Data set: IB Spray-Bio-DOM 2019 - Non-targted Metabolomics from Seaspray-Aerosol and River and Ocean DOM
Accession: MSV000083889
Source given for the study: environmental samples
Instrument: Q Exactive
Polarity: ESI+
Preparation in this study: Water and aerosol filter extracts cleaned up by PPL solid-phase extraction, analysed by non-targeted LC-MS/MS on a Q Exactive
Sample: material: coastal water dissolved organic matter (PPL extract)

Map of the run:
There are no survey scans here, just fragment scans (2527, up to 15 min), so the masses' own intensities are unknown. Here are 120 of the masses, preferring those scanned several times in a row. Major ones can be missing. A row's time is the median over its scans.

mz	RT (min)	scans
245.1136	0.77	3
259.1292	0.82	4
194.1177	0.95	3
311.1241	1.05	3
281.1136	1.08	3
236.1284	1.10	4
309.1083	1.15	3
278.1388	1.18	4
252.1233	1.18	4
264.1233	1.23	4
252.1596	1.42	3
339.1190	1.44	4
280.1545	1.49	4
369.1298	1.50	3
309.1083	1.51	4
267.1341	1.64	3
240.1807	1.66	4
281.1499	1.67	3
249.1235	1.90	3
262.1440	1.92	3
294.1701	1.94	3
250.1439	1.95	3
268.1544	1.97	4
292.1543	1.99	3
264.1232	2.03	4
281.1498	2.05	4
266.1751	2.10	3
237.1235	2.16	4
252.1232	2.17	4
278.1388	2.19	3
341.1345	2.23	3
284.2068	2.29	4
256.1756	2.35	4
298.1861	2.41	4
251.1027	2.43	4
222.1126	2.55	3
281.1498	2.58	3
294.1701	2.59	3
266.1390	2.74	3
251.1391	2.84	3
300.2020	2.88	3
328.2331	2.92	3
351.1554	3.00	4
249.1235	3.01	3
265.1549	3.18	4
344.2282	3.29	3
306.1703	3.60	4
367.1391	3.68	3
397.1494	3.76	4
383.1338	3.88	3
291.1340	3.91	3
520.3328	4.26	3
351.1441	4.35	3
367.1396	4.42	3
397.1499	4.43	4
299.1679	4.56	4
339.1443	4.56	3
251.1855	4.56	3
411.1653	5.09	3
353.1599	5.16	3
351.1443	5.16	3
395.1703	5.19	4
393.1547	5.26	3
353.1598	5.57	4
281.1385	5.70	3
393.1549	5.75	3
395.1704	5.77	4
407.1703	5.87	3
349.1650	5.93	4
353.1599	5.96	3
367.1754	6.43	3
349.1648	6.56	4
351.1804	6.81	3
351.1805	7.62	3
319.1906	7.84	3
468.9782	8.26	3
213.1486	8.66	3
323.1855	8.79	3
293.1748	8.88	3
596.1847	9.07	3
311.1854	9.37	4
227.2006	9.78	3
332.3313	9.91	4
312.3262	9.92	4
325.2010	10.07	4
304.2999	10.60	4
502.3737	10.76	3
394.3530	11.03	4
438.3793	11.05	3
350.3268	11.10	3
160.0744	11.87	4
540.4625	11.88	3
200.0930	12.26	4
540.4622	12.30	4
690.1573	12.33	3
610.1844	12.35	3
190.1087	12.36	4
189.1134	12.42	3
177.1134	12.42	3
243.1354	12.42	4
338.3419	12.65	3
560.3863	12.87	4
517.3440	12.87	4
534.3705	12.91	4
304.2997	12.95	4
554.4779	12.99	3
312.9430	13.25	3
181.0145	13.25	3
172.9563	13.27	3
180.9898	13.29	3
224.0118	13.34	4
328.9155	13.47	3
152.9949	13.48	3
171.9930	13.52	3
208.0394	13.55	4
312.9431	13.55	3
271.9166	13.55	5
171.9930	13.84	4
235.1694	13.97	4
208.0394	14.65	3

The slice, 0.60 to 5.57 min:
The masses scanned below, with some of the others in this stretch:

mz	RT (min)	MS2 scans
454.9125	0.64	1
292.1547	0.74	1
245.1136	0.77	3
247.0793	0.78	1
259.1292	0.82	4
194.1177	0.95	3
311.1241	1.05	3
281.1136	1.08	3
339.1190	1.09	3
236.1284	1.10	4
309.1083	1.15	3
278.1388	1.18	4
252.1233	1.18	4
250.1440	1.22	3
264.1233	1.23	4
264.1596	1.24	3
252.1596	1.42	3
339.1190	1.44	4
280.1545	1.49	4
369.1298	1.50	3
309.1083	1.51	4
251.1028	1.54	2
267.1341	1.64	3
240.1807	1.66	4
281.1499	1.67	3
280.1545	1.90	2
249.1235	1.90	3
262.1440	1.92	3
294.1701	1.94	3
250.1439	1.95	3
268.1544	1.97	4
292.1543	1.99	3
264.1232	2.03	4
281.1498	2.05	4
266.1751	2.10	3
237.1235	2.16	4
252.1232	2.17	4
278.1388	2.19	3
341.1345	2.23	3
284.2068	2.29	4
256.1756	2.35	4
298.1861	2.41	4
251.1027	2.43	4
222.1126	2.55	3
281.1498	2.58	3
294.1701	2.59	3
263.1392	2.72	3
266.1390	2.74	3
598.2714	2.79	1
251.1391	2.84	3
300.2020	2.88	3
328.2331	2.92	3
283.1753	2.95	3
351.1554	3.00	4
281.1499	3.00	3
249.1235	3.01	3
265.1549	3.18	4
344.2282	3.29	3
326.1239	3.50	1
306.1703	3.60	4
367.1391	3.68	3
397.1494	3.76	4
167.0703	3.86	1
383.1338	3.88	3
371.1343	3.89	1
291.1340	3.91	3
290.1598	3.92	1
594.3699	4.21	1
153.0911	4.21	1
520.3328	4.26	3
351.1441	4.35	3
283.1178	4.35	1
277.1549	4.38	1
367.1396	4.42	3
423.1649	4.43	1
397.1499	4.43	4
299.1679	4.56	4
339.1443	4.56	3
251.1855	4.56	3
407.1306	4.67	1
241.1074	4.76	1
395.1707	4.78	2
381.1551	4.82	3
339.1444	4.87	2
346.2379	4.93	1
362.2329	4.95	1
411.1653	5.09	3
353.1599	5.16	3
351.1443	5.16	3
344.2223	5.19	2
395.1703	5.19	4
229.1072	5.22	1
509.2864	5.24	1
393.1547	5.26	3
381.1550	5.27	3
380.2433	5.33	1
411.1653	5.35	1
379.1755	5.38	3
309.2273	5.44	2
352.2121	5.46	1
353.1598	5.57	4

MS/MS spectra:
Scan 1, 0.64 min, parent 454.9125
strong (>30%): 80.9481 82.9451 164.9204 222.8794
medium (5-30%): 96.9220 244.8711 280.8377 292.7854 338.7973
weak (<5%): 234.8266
Reads as inorganic or metal-containing ion.

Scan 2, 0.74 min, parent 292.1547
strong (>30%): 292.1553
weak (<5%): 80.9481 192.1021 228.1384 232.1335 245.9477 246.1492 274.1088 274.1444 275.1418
The ion is C16H22NO4+. This scan alone may not settle the call.
Peaks: 192.1021: C11H14NO2+; 228.1384: C15H18NO+ (loss of CH2O2 + H2O); 232.1335: C14H18NO2+ (loss of C2H4O2); 246.1492: C15H20NO2+ (loss of CH2O2); 274.1444: C16H20NO3+ (loss of H2O); 292.1553: precursor

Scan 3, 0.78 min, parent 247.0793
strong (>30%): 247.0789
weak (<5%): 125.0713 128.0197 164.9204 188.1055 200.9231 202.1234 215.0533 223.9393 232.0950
Losses from the precursor: CH4O to 215.0533. Fragments with one fitting formula: 125.0713 C6H9N2O+.

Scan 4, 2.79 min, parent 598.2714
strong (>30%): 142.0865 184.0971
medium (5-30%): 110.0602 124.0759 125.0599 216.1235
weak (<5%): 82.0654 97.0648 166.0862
Tentative composition C25H44NO15+.
Peaks: 110.0602: C6H8NO+; 124.0759: C7H10NO+; 125.0599: C7H9O2+; 142.0865: C7H12NO2+; 184.0971: C9H14NO3+; 216.1235: C10H18NO4+

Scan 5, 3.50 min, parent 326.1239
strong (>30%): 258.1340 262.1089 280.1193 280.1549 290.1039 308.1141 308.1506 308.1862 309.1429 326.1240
The ion is C15H20NO7+.
Peaks: 308.1141: C15H18NO6+ (loss of H2O); 326.1240: precursor

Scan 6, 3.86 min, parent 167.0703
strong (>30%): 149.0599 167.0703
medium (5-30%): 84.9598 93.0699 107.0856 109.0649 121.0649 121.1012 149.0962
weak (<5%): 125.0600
Ion C9H11O3+, likely [M+H]+ of C9H10O3; structure open.
Peaks: 93.0699: C7H9+ (loss of C2H2O3); 109.0649: C7H9O+ (loss of C2H2O2); 121.0649: C8H9O+ (loss of CH2O2); 125.0600: C7H9O2+ (loss of C2H2O); 149.0599: C9H9O2+ (loss of H2O); 167.0703: precursor

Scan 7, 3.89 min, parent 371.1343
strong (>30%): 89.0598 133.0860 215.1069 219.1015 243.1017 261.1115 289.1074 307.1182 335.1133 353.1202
Ion C17H23O9+, likely [M+H]+ of C17H22O9; structure open.
Peaks: 89.0598: C4H9O2+; 133.0860: C6H13O3+; 215.1069: C14H15O2+; 219.1015: C13H15O3+; 243.1017: C15H15O3+; 261.1115: C15H17O4+; 289.1074: C16H17O5+; 307.1182: C16H19O6+ (loss of CH2O2 + H2O); 335.1133: C17H19O7+ (loss of 2 H2O)

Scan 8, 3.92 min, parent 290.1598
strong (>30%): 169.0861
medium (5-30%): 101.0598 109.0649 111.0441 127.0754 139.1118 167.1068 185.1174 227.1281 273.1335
The ion is C13H24NO6+.
Peaks: 101.0598: C5H9O2+; 109.0649: C7H9O+; 111.0441: C6H7O2+; 127.0754: C7H11O2+; 139.1118: C9H15O+; 167.1068: C10H15O2+; 169.0861: C9H13O3+; 185.1174: C10H17O3+; 227.1281: C12H19O4+ (loss of CH5NO2); 273.1335: C13H21O6+ (loss of NH3)

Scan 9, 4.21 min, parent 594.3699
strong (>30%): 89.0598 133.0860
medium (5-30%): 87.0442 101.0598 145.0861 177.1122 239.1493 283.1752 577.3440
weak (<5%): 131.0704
Ion C25H56NO14+, likely [M+NH4]+ of C25H52O14; structure open.
Peaks: 87.0442: C4H7O2+; 89.0598: C4H9O2+; 101.0598: C5H9O2+; 131.0704: C6H11O3+; 133.0860: C6H13O3+; 145.0861: C7H13O3+; 177.1122: C8H17O4+; 239.1493: C10H23O6+; 283.1752: C12H27O7+; 577.3440: C25H53O14+ (loss of NH3)
Structure candidates for C25H52O14 [M+NH4]+, most likely first: 0.07 OCCOCCOCCOCCOCCOCCOCC(O)COCCOCCOCCOCCOCCO (in silico); 0.05 OCCOCCOCCOCCOCCOCCOCCOCCOCCOCCOCCOCC(O)CO (in silico); 0.04 COC(O)COCCOCCOCCOCCOCCOCCOCCOCCOCCOCCOCCO; 0.03 OCCOCCOCCOCCOCCOCCOCCOCC(O)COCCOCCOCCOCCO (in silico); 0.81 not listed

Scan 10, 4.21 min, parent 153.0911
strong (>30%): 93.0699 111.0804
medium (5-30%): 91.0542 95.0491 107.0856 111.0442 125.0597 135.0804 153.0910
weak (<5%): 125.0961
The ion is C9H13O2+.
Peaks: 91.0542: C7H7+ (loss of C2H6O2); 93.0699: C7H9+ (loss of C2H4O2); 95.0491: C6H7O+ (loss of C3H6O); 107.0856: C8H11+ (loss of CH2O2); 111.0442: C6H7O2+ (loss of C3H6); 111.0804: C7H11O+ (loss of C2H2O); 125.0597: C7H9O2+ (loss of C2H4); 135.0804: C9H11O+ (loss of H2O); 153.0910: precursor

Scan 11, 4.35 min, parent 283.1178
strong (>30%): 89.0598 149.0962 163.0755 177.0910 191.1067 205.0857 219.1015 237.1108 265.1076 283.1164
Tentatively CC1CCC2C(=O)C(=O)OC3OC4(C)CCC1C32OO4 or a related isomer (C14H18O6, [M+H]+).
Peaks: 89.0598: C4H9O2+; 149.0962: C10H13O+; 163.0755: C10H11O2+; 177.0910: C11H13O2+; 191.1067: C12H15O2+ (loss of C2H4O4); 205.0857: C12H13O3+ (loss of C2H6O3); 219.1015: C13H15O3+ (loss of CH2O2 + H2O); 265.1076: C14H17O5+ (loss of H2O); 283.1164: precursor
Structure candidates for C14H18O6 [M+H]+, most likely first: 0.21 CC1CCC2C(=O)C(=O)OC3OC4(C)CCC1C32OO4; 0.79 not listed

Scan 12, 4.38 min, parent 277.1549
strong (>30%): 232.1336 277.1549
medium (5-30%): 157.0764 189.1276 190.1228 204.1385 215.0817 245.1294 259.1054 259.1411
The ion is C15H21N2O3+.
Peaks: 157.0764: C10H9N2+; 189.1276: C13H17O+ (loss of C2H4N2O2); 190.1228: C12H16NO+ (loss of C3H5NO2); 204.1385: C13H18NO+ (loss of C2H3NO2); 215.0817: C12H11N2O2+; 232.1336: C14H18NO2+ (loss of CH3NO); 245.1294: C14H17N2O2+ (loss of CH4O); 277.1549: precursor

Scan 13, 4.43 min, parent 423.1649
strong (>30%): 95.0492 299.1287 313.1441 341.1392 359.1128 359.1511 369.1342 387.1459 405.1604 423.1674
Ion C21H27O9+, likely [M+H]+ of C21H26O9; structure open.
Peaks: 95.0492: C6H7O+; 299.1287: C18H19O4+; 313.1441: C19H21O4+; 341.1392: C20H21O5+; 359.1128: C19H19O7+; 369.1342: C21H21O6+ (loss of 3 H2O); 423.1674: precursor

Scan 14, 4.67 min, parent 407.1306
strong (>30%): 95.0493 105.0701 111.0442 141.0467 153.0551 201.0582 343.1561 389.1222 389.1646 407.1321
Tentative composition C18H24NaO9+. Another ion of the same compound would help confirm this.
Peaks: 95.0493: C6H7O+; 105.0701: C8H9+; 111.0442: C6H7O2+; 153.0551: C8H9O3+; 389.1222: C18H22NaO8+ (loss of H2O); 407.1321: precursor

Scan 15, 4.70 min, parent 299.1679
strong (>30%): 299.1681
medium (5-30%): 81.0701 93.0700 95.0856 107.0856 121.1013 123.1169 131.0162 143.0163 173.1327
Tentative composition C16H27O3S+.
Peaks: 81.0701: C6H9+; 93.0700: C7H9+; 95.0856: C7H11+; 107.0856: C8H11+; 121.1013: C9H13+; 123.1169: C9H15+; 131.0162: C5H7O2S+; 143.0163: C6H7O2S+; 173.1327: C13H17+; 299.1681: precursor

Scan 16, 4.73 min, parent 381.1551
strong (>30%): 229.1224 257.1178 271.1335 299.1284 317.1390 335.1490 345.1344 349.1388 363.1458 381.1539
Ion C19H25O8+, likely [M+H]+ of C19H24O8; structure open.
Peaks: 229.1224: C15H17O2+; 257.1178: C16H17O3+; 271.1335: C17H19O3+; 299.1284: C18H19O4+; 317.1390: C18H21O5+ (loss of CH2O2 + H2O); 335.1490: C18H23O6+ (loss of CH2O2); 345.1344: C19H21O6+ (loss of 2 H2O); 381.1539: precursor

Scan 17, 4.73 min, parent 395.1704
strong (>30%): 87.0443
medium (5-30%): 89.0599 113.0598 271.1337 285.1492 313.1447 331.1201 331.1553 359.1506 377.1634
Ion C20H27O8+, likely [M+H]+ of C20H26O8; structure open.
Peaks: 87.0443: C4H7O2+; 89.0599: C4H9O2+; 113.0598: C6H9O2+; 271.1337: C17H19O3+; 285.1492: C18H21O3+; 313.1447: C19H21O4+; 331.1553: C19H23O5+ (loss of CH2O2 + H2O)

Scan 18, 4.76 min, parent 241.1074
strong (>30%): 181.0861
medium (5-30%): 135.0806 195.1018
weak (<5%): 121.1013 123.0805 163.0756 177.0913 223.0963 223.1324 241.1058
Ion C12H17O5+, likely [M+H]+ of C12H16O5; structure open.
Peaks: 135.0806: C9H11O+; 163.0756: C10H11O2+ (loss of C2H6O3); 177.0913: C11H13O2+ (loss of CH2O2 + H2O); 181.0861: C10H13O3+ (loss of C2H4O2); 195.1018: C11H15O3+ (loss of CH2O2); 241.1058: precursor

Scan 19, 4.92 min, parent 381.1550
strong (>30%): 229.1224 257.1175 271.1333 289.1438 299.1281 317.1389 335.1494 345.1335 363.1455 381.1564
Ion C19H25O8+, likely [M+H]+ of C19H24O8; structure open.
Peaks: 229.1224: C15H17O2+; 257.1175: C16H17O3+; 271.1333: C17H19O3+; 289.1438: C17H21O4+ (loss of C2H4O4); 299.1281: C18H19O4+; 317.1389: C18H21O5+ (loss of CH2O2 + H2O); 335.1494: C18H23O6+ (loss of CH2O2); 345.1335: C19H21O6+ (loss of 2 H2O); 381.1564: precursor

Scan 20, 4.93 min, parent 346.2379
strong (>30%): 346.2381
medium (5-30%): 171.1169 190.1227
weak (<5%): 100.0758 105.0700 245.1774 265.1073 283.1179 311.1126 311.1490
Tentative composition C21H32NO3+.
Peaks: 100.0758: C5H10NO+; 105.0700: C8H9+; 171.1169: C13H15+; 190.1227: C12H16NO+; 245.1774: C16H23NO+•; 346.2381: precursor

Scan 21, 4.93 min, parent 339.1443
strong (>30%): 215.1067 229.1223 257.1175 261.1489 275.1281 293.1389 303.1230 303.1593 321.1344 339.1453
Ion C17H23O7+, likely [M+H]+ of C17H22O7; structure open.
Peaks: 215.1067: C14H15O2+; 229.1223: C15H17O2+; 257.1175: C16H17O3+; 261.1489: C16H21O3+ (loss of CH2O4); 275.1281: C16H19O4+ (loss of CH2O2 + H2O); 293.1389: C16H21O5+ (loss of CH2O2); 303.1230: C17H19O5+ (loss of 2 H2O); 321.1344: C17H21O6+ (loss of H2O); 339.1453: precursor

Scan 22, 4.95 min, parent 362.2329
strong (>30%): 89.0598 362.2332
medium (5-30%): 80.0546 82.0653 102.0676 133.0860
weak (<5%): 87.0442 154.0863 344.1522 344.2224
Tentative composition C21H32NO4+.
Peaks: 82.0653: C5H8N+; 87.0442: C4H7O2+; 154.0863: C8H12NO2+; 344.2224: C21H30NO3+ (loss of H2O); 362.2332: precursor

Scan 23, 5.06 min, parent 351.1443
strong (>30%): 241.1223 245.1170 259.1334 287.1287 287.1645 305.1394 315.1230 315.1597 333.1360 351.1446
Ion C18H23O7+, likely [M+H]+ of C18H22O7; structure open.
Peaks: 241.1223: C16H17O2+; 245.1170: C15H17O3+; 259.1334: C16H19O3+ (loss of C2H4O4); 287.1287: C17H19O4+ (loss of CH2O2 + H2O); 305.1394: C17H21O5+ (loss of CH2O2); 315.1230: C18H19O5+ (loss of 2 H2O); 351.1446: precursor

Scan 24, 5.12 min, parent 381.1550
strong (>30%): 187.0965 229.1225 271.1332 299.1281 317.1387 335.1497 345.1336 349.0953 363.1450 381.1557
Ion C19H25O8+, likely [M+H]+ of C19H24O8; structure open.
Peaks: 187.0965: C9H15O4+; 229.1225: C15H17O2+; 271.1332: C17H19O3+; 299.1281: C18H19O4+; 317.1387: C18H21O5+ (loss of CH2O2 + H2O); 335.1497: C18H23O6+ (loss of CH2O2); 345.1336: C19H21O6+ (loss of 2 H2O); 363.1450: C19H23O7+ (loss of H2O); 381.1557: precursor

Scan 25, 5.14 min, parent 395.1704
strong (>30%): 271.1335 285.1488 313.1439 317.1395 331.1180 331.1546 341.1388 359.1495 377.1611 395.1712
Ion C20H27O8+, likely [M+H]+ of C20H26O8; structure open.
Peaks: 271.1335: C17H19O3+; 285.1488: C18H21O3+; 313.1439: C19H21O4+; 317.1395: C18H21O5+ (loss of C2H6O3); 331.1180: C18H19O6+; 331.1546: C19H23O5+ (loss of CH2O2 + H2O); 341.1388: C20H21O5+ (loss of 3 H2O); 359.1495: C20H23O6+ (loss of 2 H2O); 395.1712: precursor

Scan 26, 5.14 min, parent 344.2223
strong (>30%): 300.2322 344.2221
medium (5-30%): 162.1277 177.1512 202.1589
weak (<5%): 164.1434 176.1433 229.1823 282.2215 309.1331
Ion C21H30NO3+, likely [M+H]+ of C21H29NO3; structure open.
Peaks: 162.1277: C11H16N+; 164.1434: C11H18N+; 176.1433: C12H18N+; 177.1512: C12H19N+•; 202.1589: C14H20N+; 282.2215: C20H28N+ (loss of CH2O3); 300.2322: C20H30NO+ (loss of CO2); 344.2221: precursor

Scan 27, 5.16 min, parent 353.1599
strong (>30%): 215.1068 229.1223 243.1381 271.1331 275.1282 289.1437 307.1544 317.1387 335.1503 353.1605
Ion C18H25O7+, likely [M+H]+ of C18H24O7; structure open.
Peaks: 215.1068: C14H15O2+; 229.1223: C15H17O2+; 243.1381: C16H19O2+; 271.1331: C17H19O3+; 275.1282: C16H19O4+ (loss of C2H6O3); 289.1437: C17H21O4+ (loss of CH2O2 + H2O); 307.1544: C17H23O5+ (loss of CH2O2); 317.1387: C18H21O5+ (loss of 2 H2O); 353.1605: precursor

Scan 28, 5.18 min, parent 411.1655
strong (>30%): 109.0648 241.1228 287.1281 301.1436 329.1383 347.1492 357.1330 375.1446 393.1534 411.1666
[M+H]+ of C20H26O9; probably Bruceine D, CC1=CC(=O)C(O)C2(C)C1CC1OC(=O)C(O)C3(O)C4(C)OCC13C2C(O)C4O or a near isomer.
Peaks: 109.0648: C7H9O+; 241.1228: C16H17O2+; 287.1281: C17H19O4+; 301.1436: C18H21O4+; 329.1383: C19H21O5+; 347.1492: C19H23O6+ (loss of CH2O2 + H2O); 357.1330: C20H21O6+ (loss of 3 H2O); 375.1446: C20H23O7+ (loss of 2 H2O); 393.1534: C20H25O8+ (loss of H2O); 411.1666: precursor

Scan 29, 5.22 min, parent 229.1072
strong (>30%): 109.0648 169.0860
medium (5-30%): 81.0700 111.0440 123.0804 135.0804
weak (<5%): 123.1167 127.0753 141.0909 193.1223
Ion C11H17O5+, likely [M+H]+ of C11H16O5; structure open.
Peaks: 81.0700: C6H9+; 109.0648: C7H9O+; 111.0440: C6H7O2+; 123.0804: C8H11O+; 123.1167: C9H15+; 127.0753: C7H11O2+; 135.0804: C9H11O+ (loss of C2H6O4); 141.0909: C8H13O2+ (loss of C3H4O3); 169.0860: C9H13O3+ (loss of C2H4O2)

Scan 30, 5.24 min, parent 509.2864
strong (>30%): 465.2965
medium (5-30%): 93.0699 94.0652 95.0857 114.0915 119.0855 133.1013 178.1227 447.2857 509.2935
Tentative composition C26H41N2O8+.
Peaks: 93.0699: C7H9+; 94.0652: C6H8N+; 95.0857: C7H11+; 114.0915: C6H12NO+; 119.0855: C9H11+; 133.1013: C10H13+; 178.1227: C11H16NO+; 447.2857: C25H39N2O5+ (loss of CH2O3); 465.2965: C25H41N2O6+ (loss of CO2)

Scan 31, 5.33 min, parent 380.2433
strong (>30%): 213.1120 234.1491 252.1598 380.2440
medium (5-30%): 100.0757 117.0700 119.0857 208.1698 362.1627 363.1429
Ion C21H34NO5+, likely [M+H]+ of C21H33NO5; structure open.
Peaks: 100.0757: C5H10NO+; 117.0700: C9H9+; 119.0857: C9H11+; 208.1698: C13H22NO+; 213.1120: C11H17O4+; 234.1491: C14H20NO2+; 252.1598: C14H22NO3+; 380.2440: precursor

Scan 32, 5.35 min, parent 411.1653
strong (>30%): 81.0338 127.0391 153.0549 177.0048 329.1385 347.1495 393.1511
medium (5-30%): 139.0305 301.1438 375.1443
Ion C20H27O9+, likely [M+H]+ of C20H26O9; structure open.
Peaks: 81.0338: C5H5O+; 127.0391: C6H7O3+; 153.0549: C8H9O3+; 301.1438: C18H21O4+; 329.1385: C19H21O5+; 347.1495: C19H23O6+ (loss of CH2O2 + H2O); 375.1443: C20H23O7+ (loss of 2 H2O)

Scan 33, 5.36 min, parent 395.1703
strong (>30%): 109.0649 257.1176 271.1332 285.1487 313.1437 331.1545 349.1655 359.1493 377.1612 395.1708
Ion C20H27O8+, likely [M+H]+ of C20H26O8; structure open.
Peaks: 109.0649: C7H9O+; 257.1176: C16H17O3+; 271.1332: C17H19O3+; 285.1487: C18H21O3+; 313.1437: C19H21O4+; 331.1545: C19H23O5+ (loss of CH2O2 + H2O); 349.1655: C19H25O6+ (loss of CH2O2); 359.1493: C20H23O6+ (loss of 2 H2O); 395.1708: precursor

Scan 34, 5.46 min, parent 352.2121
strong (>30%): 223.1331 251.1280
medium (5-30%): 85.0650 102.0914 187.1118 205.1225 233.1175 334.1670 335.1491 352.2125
The ion is C19H30NO5+.
Peaks: 85.0650: C5H9O+; 187.1118: C13H15O+; 205.1225: C13H17O2+; 223.1331: C13H19O3+; 233.1175: C14H17O3+; 251.1280: C14H19O4+; 352.2125: precursor

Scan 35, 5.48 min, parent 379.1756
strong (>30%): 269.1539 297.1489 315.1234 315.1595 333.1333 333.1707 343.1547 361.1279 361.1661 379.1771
Ion C20H27O7+, likely [M+H]+ of C20H26O7; structure open.
Peaks: 269.1539: C18H21O2+; 297.1489: C19H21O3+; 315.1234: C18H19O5+; 315.1595: C19H23O4+ (loss of CH2O2 + H2O); 333.1333: C18H21O6+ (loss of C2H6O); 333.1707: C19H25O5+ (loss of CH2O2); 343.1547: C20H23O5+ (loss of 2 H2O); 379.1771: precursor

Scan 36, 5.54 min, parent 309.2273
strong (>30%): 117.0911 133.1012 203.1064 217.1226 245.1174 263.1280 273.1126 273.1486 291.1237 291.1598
Ion C15H33O6+, likely [M+H]+ of C15H32O6; structure open. Some main peaks are unassigned, so the spectrum may be mixed.

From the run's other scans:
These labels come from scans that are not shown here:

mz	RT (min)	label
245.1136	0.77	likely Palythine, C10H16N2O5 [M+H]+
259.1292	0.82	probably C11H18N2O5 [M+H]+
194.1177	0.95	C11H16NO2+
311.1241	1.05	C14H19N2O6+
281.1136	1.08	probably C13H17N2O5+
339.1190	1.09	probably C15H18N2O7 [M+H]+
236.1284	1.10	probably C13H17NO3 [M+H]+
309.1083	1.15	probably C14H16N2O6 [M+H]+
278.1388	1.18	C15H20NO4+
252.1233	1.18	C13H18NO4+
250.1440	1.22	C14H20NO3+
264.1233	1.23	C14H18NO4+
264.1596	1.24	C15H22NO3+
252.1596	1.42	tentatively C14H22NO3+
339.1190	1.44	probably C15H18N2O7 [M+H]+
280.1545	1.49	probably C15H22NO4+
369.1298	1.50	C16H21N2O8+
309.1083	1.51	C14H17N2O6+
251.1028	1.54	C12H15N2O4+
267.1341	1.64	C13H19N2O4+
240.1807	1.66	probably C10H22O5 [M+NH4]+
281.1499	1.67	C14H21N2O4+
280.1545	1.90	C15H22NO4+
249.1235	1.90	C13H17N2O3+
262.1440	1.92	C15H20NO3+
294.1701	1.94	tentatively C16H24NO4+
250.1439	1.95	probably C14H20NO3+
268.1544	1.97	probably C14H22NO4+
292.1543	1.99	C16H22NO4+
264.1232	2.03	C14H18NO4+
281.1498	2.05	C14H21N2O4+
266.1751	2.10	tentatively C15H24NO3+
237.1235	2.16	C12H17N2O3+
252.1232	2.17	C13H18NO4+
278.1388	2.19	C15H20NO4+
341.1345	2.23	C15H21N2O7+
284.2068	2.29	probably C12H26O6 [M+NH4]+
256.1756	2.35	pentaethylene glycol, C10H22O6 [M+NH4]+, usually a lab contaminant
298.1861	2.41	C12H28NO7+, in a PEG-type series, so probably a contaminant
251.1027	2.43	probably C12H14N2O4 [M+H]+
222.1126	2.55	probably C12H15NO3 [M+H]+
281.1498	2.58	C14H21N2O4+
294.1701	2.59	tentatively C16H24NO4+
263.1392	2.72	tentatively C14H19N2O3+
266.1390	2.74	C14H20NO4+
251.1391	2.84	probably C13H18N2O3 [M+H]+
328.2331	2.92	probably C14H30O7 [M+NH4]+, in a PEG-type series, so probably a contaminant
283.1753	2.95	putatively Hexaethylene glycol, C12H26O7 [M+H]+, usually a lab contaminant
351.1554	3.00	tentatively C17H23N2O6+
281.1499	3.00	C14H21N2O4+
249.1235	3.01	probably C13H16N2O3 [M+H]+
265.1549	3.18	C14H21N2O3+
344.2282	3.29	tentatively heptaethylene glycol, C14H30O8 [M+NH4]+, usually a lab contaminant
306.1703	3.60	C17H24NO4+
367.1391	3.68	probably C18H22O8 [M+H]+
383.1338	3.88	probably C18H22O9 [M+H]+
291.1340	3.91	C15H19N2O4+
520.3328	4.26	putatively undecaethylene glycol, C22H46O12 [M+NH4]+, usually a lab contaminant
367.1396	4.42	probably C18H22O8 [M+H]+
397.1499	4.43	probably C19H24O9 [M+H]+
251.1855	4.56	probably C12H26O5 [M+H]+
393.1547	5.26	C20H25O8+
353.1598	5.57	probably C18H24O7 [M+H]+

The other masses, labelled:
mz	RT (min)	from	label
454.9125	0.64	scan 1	probably an inorganic or metal-containing ion
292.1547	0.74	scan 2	probably C16H22NO4+
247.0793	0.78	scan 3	unassigned
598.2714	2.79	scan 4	tentatively C25H44NO15+
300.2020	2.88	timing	probably [M+NH4]+ of the molecule that gives 283.1753 (putatively Hexaethylene glycol), usually a lab contaminant
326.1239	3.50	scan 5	C15H20NO7+
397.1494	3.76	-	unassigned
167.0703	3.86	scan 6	probably C9H10O3 [M+H]+
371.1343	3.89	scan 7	probably C17H22O9 [M+H]+
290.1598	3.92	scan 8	C13H24NO6+
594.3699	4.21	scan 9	probably C25H52O14 [M+NH4]+
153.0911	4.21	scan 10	C9H13O2+
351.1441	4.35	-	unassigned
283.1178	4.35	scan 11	tentatively CC1CCC2C(=O)C(=O)OC3OC4(C)CCC1C32OO4 or an isomer, C14H18O6 [M+H]+
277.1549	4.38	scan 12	C15H21N2O3+
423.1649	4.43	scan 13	probably C21H26O9 [M+H]+
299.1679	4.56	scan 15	tentatively C16H27O3S+
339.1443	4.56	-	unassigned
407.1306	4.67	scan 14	tentatively C18H24NaO9+
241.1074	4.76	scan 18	probably C12H16O5 [M+H]+
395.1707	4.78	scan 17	probably C20H26O8 [M+H]+
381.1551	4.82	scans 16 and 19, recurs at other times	probably C19H24O8 [M+H]+ (perhaps background, or a peak's tail)
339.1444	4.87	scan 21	probably C17H22O7 [M+H]+
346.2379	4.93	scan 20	tentatively C21H32NO3+
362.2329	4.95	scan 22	tentatively C21H32NO4+
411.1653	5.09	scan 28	likely Bruceine D or an isomer, C20H26O9 [M+H]+
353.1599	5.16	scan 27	probably C18H24O7 [M+H]+
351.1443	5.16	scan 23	probably C18H22O7 [M+H]+
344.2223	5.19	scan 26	probably C21H29NO3 [M+H]+
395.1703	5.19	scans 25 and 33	probably C20H26O8 [M+H]+
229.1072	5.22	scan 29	probably C11H16O5 [M+H]+
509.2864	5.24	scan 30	tentatively C26H41N2O8+
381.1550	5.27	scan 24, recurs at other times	probably C19H24O8 [M+H]+ (perhaps background, or a peak's tail)
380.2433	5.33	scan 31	probably C21H33NO5 [M+H]+
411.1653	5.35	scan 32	probably C20H26O9 [M+H]+
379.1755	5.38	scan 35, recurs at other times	probably C20H26O7 [M+H]+ (perhaps background, or a peak's tail)
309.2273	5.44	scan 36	probably C15H32O6 [M+H]+ (the spectrum may be mixed)
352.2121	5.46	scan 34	C19H30NO5+

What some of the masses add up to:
- At 2.95 min, 2 masses probably come from one molecule, putatively Hexaethylene glycol (C12H26O7), usually a lab contaminant: 283.1753 [M+H]+ and 300.2020 [M+NH4]+.